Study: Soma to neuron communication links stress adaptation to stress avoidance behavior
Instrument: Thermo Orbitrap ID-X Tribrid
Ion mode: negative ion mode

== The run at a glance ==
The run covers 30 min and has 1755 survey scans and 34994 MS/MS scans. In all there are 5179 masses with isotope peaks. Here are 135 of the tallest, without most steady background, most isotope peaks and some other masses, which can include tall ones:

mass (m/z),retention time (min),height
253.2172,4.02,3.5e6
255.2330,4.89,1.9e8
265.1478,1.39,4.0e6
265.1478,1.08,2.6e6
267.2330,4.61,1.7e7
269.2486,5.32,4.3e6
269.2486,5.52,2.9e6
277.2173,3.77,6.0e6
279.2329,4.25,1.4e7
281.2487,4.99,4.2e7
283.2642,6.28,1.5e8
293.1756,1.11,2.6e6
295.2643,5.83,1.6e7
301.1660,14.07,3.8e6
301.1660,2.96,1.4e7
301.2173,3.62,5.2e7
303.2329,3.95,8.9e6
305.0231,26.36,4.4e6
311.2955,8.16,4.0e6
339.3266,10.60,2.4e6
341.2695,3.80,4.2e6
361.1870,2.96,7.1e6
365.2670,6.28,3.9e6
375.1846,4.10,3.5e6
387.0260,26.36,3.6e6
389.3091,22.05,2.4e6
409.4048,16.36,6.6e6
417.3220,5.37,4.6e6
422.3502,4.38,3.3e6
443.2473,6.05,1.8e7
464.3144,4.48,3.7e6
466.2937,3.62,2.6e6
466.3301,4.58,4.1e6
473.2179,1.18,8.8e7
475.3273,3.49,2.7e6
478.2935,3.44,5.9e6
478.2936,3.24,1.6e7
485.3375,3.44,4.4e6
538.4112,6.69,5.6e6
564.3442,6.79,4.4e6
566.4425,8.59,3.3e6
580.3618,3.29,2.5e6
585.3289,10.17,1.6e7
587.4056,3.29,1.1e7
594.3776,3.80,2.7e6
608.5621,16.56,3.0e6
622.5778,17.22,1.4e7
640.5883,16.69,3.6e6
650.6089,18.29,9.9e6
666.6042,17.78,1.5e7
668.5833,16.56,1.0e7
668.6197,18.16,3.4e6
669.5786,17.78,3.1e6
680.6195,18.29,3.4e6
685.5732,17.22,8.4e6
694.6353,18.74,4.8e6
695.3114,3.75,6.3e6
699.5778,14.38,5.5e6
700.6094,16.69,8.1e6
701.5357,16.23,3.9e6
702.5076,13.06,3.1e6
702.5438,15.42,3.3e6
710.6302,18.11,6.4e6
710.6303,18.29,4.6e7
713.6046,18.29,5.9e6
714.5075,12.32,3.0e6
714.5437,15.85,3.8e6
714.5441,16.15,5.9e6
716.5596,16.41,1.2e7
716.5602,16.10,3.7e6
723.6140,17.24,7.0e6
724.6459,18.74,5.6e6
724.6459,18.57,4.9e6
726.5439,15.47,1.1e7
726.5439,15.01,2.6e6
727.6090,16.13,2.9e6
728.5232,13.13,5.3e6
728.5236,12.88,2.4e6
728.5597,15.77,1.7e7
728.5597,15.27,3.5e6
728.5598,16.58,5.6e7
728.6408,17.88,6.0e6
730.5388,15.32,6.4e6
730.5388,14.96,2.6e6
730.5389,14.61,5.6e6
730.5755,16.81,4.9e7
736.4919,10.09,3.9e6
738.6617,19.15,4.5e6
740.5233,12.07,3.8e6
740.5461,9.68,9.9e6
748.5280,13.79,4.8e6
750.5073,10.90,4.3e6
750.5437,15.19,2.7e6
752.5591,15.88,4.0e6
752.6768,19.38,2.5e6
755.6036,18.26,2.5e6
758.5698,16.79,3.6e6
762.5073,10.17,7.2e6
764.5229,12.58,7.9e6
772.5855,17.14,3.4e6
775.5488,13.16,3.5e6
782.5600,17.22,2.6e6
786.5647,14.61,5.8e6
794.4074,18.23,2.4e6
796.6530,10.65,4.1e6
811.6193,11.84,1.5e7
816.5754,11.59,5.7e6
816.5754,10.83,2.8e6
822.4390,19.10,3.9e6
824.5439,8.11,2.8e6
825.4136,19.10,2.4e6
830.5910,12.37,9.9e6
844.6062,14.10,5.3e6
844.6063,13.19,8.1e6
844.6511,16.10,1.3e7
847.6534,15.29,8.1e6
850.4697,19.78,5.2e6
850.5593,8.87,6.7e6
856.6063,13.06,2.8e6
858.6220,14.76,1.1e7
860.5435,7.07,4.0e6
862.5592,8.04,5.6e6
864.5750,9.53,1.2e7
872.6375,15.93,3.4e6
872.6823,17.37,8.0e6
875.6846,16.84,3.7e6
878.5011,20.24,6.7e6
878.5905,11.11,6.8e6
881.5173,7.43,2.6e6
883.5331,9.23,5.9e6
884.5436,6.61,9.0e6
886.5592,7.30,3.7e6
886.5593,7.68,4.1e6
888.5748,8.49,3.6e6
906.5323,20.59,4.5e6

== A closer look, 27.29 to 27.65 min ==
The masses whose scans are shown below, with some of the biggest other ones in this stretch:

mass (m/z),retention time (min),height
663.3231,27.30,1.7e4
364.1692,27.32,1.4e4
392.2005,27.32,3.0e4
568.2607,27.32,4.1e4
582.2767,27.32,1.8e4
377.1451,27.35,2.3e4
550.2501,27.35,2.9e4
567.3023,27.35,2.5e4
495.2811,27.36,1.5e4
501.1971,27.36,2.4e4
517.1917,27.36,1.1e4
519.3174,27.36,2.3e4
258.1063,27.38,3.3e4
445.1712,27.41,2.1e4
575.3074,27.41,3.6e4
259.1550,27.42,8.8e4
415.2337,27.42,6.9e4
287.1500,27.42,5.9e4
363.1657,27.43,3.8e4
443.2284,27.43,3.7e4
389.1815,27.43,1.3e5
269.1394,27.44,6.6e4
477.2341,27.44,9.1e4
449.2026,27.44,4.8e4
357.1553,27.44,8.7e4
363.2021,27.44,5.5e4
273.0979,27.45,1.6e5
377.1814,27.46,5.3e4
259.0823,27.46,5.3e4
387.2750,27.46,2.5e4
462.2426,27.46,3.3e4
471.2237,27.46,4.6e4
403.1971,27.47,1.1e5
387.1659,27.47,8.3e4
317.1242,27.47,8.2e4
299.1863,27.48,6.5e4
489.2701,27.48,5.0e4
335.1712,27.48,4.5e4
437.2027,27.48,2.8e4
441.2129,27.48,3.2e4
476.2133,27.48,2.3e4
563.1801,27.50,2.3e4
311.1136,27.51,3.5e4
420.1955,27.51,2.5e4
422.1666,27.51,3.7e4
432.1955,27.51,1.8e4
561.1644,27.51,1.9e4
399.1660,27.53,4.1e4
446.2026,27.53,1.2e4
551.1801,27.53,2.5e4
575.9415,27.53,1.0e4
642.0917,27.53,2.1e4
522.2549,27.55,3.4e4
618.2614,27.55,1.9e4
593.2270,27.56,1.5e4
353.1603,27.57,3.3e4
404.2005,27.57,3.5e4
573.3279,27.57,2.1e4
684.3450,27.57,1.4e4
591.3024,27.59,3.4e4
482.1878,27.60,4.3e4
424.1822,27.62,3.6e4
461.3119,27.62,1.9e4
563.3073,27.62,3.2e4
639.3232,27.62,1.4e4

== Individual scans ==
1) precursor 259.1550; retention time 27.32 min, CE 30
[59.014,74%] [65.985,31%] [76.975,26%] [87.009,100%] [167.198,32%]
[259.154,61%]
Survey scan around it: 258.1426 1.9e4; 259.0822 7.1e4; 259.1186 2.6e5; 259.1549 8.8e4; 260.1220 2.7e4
Fragments: 87.009 C3H3O3-, 59.014 C2H3O2-. Tentative composition C13H23O5-. (p = 0.90) The spectrum may be mixed.

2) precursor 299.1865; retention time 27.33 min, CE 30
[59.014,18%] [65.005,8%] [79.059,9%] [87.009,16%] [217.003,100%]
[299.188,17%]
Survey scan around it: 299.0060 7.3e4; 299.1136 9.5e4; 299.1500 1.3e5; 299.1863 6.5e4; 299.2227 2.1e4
Tentative composition C16H27O5-. Another ion of the same compound would help confirm this. Much of the strong signal is not assigned to this ion. The spectrum may be mixed.

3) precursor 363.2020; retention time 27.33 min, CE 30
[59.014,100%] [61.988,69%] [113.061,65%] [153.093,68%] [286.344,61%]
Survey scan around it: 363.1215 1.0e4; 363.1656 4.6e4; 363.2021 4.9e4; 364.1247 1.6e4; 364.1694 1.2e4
Fragment formulas: 153.093 C9H13O2-, 59.014 C2H3O2-. Tentative composition C17H31O8-. (p = 0.73) The spectrum may be mixed.

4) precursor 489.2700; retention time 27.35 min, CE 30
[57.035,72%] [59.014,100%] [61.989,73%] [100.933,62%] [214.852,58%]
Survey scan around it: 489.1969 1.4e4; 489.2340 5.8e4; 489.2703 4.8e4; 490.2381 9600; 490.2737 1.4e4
Tentative composition C24H41O10-. This scan alone may not settle the call. Much of the strong signal is not assigned to this ion. The spectrum may be mixed.

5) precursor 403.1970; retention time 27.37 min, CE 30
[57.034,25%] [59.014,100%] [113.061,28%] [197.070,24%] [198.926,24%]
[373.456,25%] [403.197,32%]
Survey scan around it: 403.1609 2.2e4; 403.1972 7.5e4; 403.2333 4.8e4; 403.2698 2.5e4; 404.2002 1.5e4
Assigned ions: 113.061 C6H9O2-, 59.014 C2H3O2-. Ion formula C19H31O9-; adduct and structure open. (p = 0.97)

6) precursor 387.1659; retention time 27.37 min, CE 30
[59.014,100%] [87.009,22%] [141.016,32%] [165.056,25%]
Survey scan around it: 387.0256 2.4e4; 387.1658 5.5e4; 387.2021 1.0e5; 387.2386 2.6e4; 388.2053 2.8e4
Fragment formulas: 165.056 C9H9O3-, 59.014 C2H3O2-. Tentative composition C18H27O9-. (p = 0.72) The spectrum may be mixed.

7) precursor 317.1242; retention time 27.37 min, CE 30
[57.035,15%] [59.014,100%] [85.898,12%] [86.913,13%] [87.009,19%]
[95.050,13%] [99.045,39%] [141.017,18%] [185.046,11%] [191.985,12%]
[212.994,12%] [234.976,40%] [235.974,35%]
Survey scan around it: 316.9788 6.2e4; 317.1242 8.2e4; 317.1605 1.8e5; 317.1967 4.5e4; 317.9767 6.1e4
Tentative composition C14H21O8-. Another ion of the same compound would help confirm this. (p = 0.69) The spectrum may be mixed.

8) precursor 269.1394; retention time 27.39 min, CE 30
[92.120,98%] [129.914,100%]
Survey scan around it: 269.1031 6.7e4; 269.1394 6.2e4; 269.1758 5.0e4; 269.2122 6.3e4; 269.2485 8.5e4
Tentative composition C14H21O5-. Another ion of the same compound would help confirm this. The spectrum may be mixed.

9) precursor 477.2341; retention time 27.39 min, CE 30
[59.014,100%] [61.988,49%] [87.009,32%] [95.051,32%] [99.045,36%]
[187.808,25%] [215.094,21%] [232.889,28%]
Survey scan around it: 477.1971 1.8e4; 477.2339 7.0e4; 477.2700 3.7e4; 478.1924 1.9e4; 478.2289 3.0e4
Tentative composition C22H37O11-. This scan alone may not settle the call. (p = 0.84) The spectrum may be mixed.

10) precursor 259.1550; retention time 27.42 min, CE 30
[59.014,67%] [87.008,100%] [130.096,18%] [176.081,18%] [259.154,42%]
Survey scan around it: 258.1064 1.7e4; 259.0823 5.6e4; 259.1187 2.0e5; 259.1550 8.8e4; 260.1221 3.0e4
Fragment formulas: 87.008 C3H3O3-, 59.014 C2H3O2-. Ion formula C13H23O5-; adduct and structure open. (p = 0.98)

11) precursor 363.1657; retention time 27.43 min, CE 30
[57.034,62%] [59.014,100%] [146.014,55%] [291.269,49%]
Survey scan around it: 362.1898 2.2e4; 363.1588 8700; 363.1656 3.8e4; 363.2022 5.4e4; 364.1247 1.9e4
Assigned product ions: 59.014 C2H3O2-, 57.034 C3H5O-. Ion formula C16H27O9-; adduct and structure open. (p = 0.93)

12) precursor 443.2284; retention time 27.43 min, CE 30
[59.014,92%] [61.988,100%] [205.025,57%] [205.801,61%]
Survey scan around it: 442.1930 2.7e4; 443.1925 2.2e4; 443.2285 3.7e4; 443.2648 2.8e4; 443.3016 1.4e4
Tentative composition C22H35O9-. Another ion of the same compound would help confirm this. Much of the strong signal is not assigned to this ion. The spectrum may be mixed.

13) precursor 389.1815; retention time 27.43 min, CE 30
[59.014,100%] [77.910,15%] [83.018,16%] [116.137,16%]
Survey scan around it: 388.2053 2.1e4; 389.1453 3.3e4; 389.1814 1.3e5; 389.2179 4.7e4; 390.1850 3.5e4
Ion formula C18H29O9-; adduct and structure open. (p = 0.94)

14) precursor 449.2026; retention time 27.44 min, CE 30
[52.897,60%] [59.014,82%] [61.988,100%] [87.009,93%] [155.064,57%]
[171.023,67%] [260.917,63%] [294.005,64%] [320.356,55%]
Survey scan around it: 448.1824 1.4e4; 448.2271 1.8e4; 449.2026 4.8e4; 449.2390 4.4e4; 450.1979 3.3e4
Ion formula C20H33O11-; adduct and structure open. Another ion of the same compound would help confirm this. Much of the strong signal is not assigned to this ion. The spectrum may be mixed.

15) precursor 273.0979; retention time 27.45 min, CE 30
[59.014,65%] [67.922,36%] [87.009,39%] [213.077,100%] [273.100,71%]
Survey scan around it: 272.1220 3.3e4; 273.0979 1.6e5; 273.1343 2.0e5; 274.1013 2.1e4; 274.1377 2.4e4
Fragment formulas: 213.077 C10H13O5-, 59.014 C2H3O2-. Ion formula C12H17O7-; adduct and structure open. (p = 0.98)

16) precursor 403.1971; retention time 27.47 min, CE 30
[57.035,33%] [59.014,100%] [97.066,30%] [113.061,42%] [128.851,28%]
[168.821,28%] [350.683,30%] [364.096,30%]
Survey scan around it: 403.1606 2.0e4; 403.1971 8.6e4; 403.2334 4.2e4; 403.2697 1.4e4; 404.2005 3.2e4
Assigned product ions: 113.061 C6H9O2-, 97.066 C6H9O-, 59.014 C2H3O2-, 57.035 C3H5O-. Ion formula C19H31O9-; adduct and structure open. (p = 0.99)

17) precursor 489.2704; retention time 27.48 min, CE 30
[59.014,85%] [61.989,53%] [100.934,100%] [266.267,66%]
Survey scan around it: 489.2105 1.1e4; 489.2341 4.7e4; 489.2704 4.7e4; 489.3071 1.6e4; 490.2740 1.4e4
Tentative composition C24H41O10-. This scan alone may not settle the call. Much of the strong signal is not assigned to this ion. The spectrum may be mixed.

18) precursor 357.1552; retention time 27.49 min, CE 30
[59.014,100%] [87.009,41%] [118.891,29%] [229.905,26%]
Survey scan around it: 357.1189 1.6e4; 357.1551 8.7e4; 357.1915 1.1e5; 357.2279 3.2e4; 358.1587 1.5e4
Fragment formulas: 87.009 C3H3O3-, 59.014 C2H3O2-. Ion formula C17H25O8-; adduct and structure open. (p = 0.96)

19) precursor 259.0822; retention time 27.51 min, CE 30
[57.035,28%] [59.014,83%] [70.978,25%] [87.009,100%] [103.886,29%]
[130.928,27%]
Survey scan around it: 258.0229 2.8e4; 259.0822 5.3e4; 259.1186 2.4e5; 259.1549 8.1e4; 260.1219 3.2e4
Fragments: 87.009 C3H3O3-, 59.014 C2H3O2-, 57.035 C3H5O-. Ion formula C11H15O7-; adduct and structure open. (p = 0.99)

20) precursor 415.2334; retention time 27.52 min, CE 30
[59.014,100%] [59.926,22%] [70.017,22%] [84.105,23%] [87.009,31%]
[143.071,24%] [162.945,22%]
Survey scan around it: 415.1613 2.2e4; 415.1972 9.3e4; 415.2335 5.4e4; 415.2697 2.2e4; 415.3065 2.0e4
Fragments: 87.009 C3H3O3-, 59.014 C2H3O2-. Ion formula C21H35O8-; adduct and structure open. (p = 0.98)

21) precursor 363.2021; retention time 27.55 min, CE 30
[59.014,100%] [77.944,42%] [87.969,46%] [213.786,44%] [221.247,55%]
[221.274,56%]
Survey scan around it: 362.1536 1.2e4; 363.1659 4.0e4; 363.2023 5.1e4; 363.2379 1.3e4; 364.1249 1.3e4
Tentative composition C17H31O8-. This scan alone may not settle the call. Much of the strong signal is not assigned to this ion. The spectrum may be mixed.

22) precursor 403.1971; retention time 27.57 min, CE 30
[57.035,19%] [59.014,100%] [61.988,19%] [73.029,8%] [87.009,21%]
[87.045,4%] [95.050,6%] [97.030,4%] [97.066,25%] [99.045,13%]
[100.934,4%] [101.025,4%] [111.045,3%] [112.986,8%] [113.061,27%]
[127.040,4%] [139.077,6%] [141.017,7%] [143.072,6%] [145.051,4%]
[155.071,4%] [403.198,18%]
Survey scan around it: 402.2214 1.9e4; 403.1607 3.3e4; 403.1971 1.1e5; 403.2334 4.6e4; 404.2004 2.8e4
Assigned product ions: 113.061 C6H9O2-, 99.045 C5H7O2-, 97.066 C6H9O-, 87.009 C3H3O3-, 59.014 C2H3O2-, 57.035 C3H5O-. Tentative composition C19H31O9-. (p = 0.75)

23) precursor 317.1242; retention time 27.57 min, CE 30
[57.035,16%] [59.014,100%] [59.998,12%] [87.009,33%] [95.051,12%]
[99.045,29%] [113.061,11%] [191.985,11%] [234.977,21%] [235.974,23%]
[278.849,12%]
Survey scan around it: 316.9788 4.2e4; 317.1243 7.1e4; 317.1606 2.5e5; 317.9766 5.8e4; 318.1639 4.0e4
Ion formula C14H21O8-; adduct and structure open. Another ion of the same compound would help confirm this. (p = 0.95)

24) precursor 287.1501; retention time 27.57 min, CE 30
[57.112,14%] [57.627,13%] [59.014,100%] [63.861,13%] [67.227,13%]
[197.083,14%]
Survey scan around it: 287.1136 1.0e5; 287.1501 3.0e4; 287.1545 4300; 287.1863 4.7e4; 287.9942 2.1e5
Tentative composition C14H23O6-. (p = 0.66) The spectrum may be mixed.

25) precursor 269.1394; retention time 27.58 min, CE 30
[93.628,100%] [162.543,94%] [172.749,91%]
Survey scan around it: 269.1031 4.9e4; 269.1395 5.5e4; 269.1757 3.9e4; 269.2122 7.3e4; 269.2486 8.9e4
Tentative composition C14H21O5-. Another ion of the same compound would help confirm this. The spectrum may be mixed.

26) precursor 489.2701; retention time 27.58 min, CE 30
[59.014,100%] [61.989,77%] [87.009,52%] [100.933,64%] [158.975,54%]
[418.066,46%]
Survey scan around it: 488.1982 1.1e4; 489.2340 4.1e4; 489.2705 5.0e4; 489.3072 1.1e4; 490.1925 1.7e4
Tentative composition C24H41O10-. This scan alone may not settle the call. Much of the strong signal is not assigned to this ion. The spectrum may be mixed.

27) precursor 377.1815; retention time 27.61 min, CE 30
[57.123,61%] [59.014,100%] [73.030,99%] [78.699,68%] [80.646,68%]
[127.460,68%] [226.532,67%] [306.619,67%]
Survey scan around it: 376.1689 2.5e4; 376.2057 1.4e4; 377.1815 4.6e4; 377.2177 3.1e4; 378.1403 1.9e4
Tentative composition C17H29O9-. Another ion of the same compound would help confirm this. Much of the strong signal is not assigned to this ion. The spectrum may be mixed.

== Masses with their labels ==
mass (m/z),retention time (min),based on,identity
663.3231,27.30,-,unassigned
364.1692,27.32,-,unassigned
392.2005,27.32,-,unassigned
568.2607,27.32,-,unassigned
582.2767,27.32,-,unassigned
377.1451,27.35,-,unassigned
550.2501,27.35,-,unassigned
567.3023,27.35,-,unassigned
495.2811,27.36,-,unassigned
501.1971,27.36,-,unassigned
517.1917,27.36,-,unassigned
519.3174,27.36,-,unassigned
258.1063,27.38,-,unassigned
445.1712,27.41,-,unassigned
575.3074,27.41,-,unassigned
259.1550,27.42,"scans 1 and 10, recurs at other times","tentatively C13H23O5- (the spectrum may be mixed) (perhaps background, or a peak's tail)"
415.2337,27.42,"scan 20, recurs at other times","C21H35O8- (perhaps background, or a peak's tail)"
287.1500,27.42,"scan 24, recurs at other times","tentatively C14H23O6- (the spectrum may be mixed) (perhaps background, or a peak's tail)"
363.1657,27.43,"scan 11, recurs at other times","C16H27O9- (perhaps background, or a peak's tail)"
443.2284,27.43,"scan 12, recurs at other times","tentatively C22H35O9- (the spectrum may be mixed) (perhaps background, or a peak's tail)"
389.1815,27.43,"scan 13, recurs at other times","C18H29O9- (perhaps background, or a peak's tail)"
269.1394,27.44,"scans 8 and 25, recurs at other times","tentatively C14H21O5- (the spectrum may be mixed) (perhaps background, or a peak's tail)"
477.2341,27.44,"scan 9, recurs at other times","tentatively C22H37O11- (the spectrum may be mixed) (perhaps background, or a peak's tail)"
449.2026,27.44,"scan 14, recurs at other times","probably C20H33O11- (the spectrum may be mixed) (perhaps background, or a peak's tail)"
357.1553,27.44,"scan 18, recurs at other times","C17H25O8- (perhaps background, or a peak's tail)"
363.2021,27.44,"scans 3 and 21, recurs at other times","tentatively C17H31O8- (the spectrum may be mixed) (perhaps background, or a peak's tail)"
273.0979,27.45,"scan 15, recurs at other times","C12H17O7- (perhaps background, or a peak's tail)"
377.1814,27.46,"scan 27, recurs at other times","tentatively C17H29O9- (the spectrum may be mixed) (perhaps background, or a peak's tail)"
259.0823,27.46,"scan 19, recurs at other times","C11H15O7- (perhaps background, or a peak's tail)"
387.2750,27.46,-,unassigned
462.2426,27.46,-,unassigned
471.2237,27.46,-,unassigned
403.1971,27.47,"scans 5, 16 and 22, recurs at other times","C19H31O9- (perhaps background, or a peak's tail)"
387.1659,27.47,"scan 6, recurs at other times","tentatively C18H27O9- (the spectrum may be mixed) (perhaps background, or a peak's tail)"
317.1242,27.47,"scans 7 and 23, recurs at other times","tentatively C14H21O8- (the spectrum may be mixed) (perhaps background, or a peak's tail)"
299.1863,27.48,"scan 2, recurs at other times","tentatively C16H27O5- (the spectrum may be mixed) (perhaps background, or a peak's tail)"
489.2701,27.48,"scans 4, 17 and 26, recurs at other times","tentatively C24H41O10- (the spectrum may be mixed) (perhaps background, or a peak's tail)"
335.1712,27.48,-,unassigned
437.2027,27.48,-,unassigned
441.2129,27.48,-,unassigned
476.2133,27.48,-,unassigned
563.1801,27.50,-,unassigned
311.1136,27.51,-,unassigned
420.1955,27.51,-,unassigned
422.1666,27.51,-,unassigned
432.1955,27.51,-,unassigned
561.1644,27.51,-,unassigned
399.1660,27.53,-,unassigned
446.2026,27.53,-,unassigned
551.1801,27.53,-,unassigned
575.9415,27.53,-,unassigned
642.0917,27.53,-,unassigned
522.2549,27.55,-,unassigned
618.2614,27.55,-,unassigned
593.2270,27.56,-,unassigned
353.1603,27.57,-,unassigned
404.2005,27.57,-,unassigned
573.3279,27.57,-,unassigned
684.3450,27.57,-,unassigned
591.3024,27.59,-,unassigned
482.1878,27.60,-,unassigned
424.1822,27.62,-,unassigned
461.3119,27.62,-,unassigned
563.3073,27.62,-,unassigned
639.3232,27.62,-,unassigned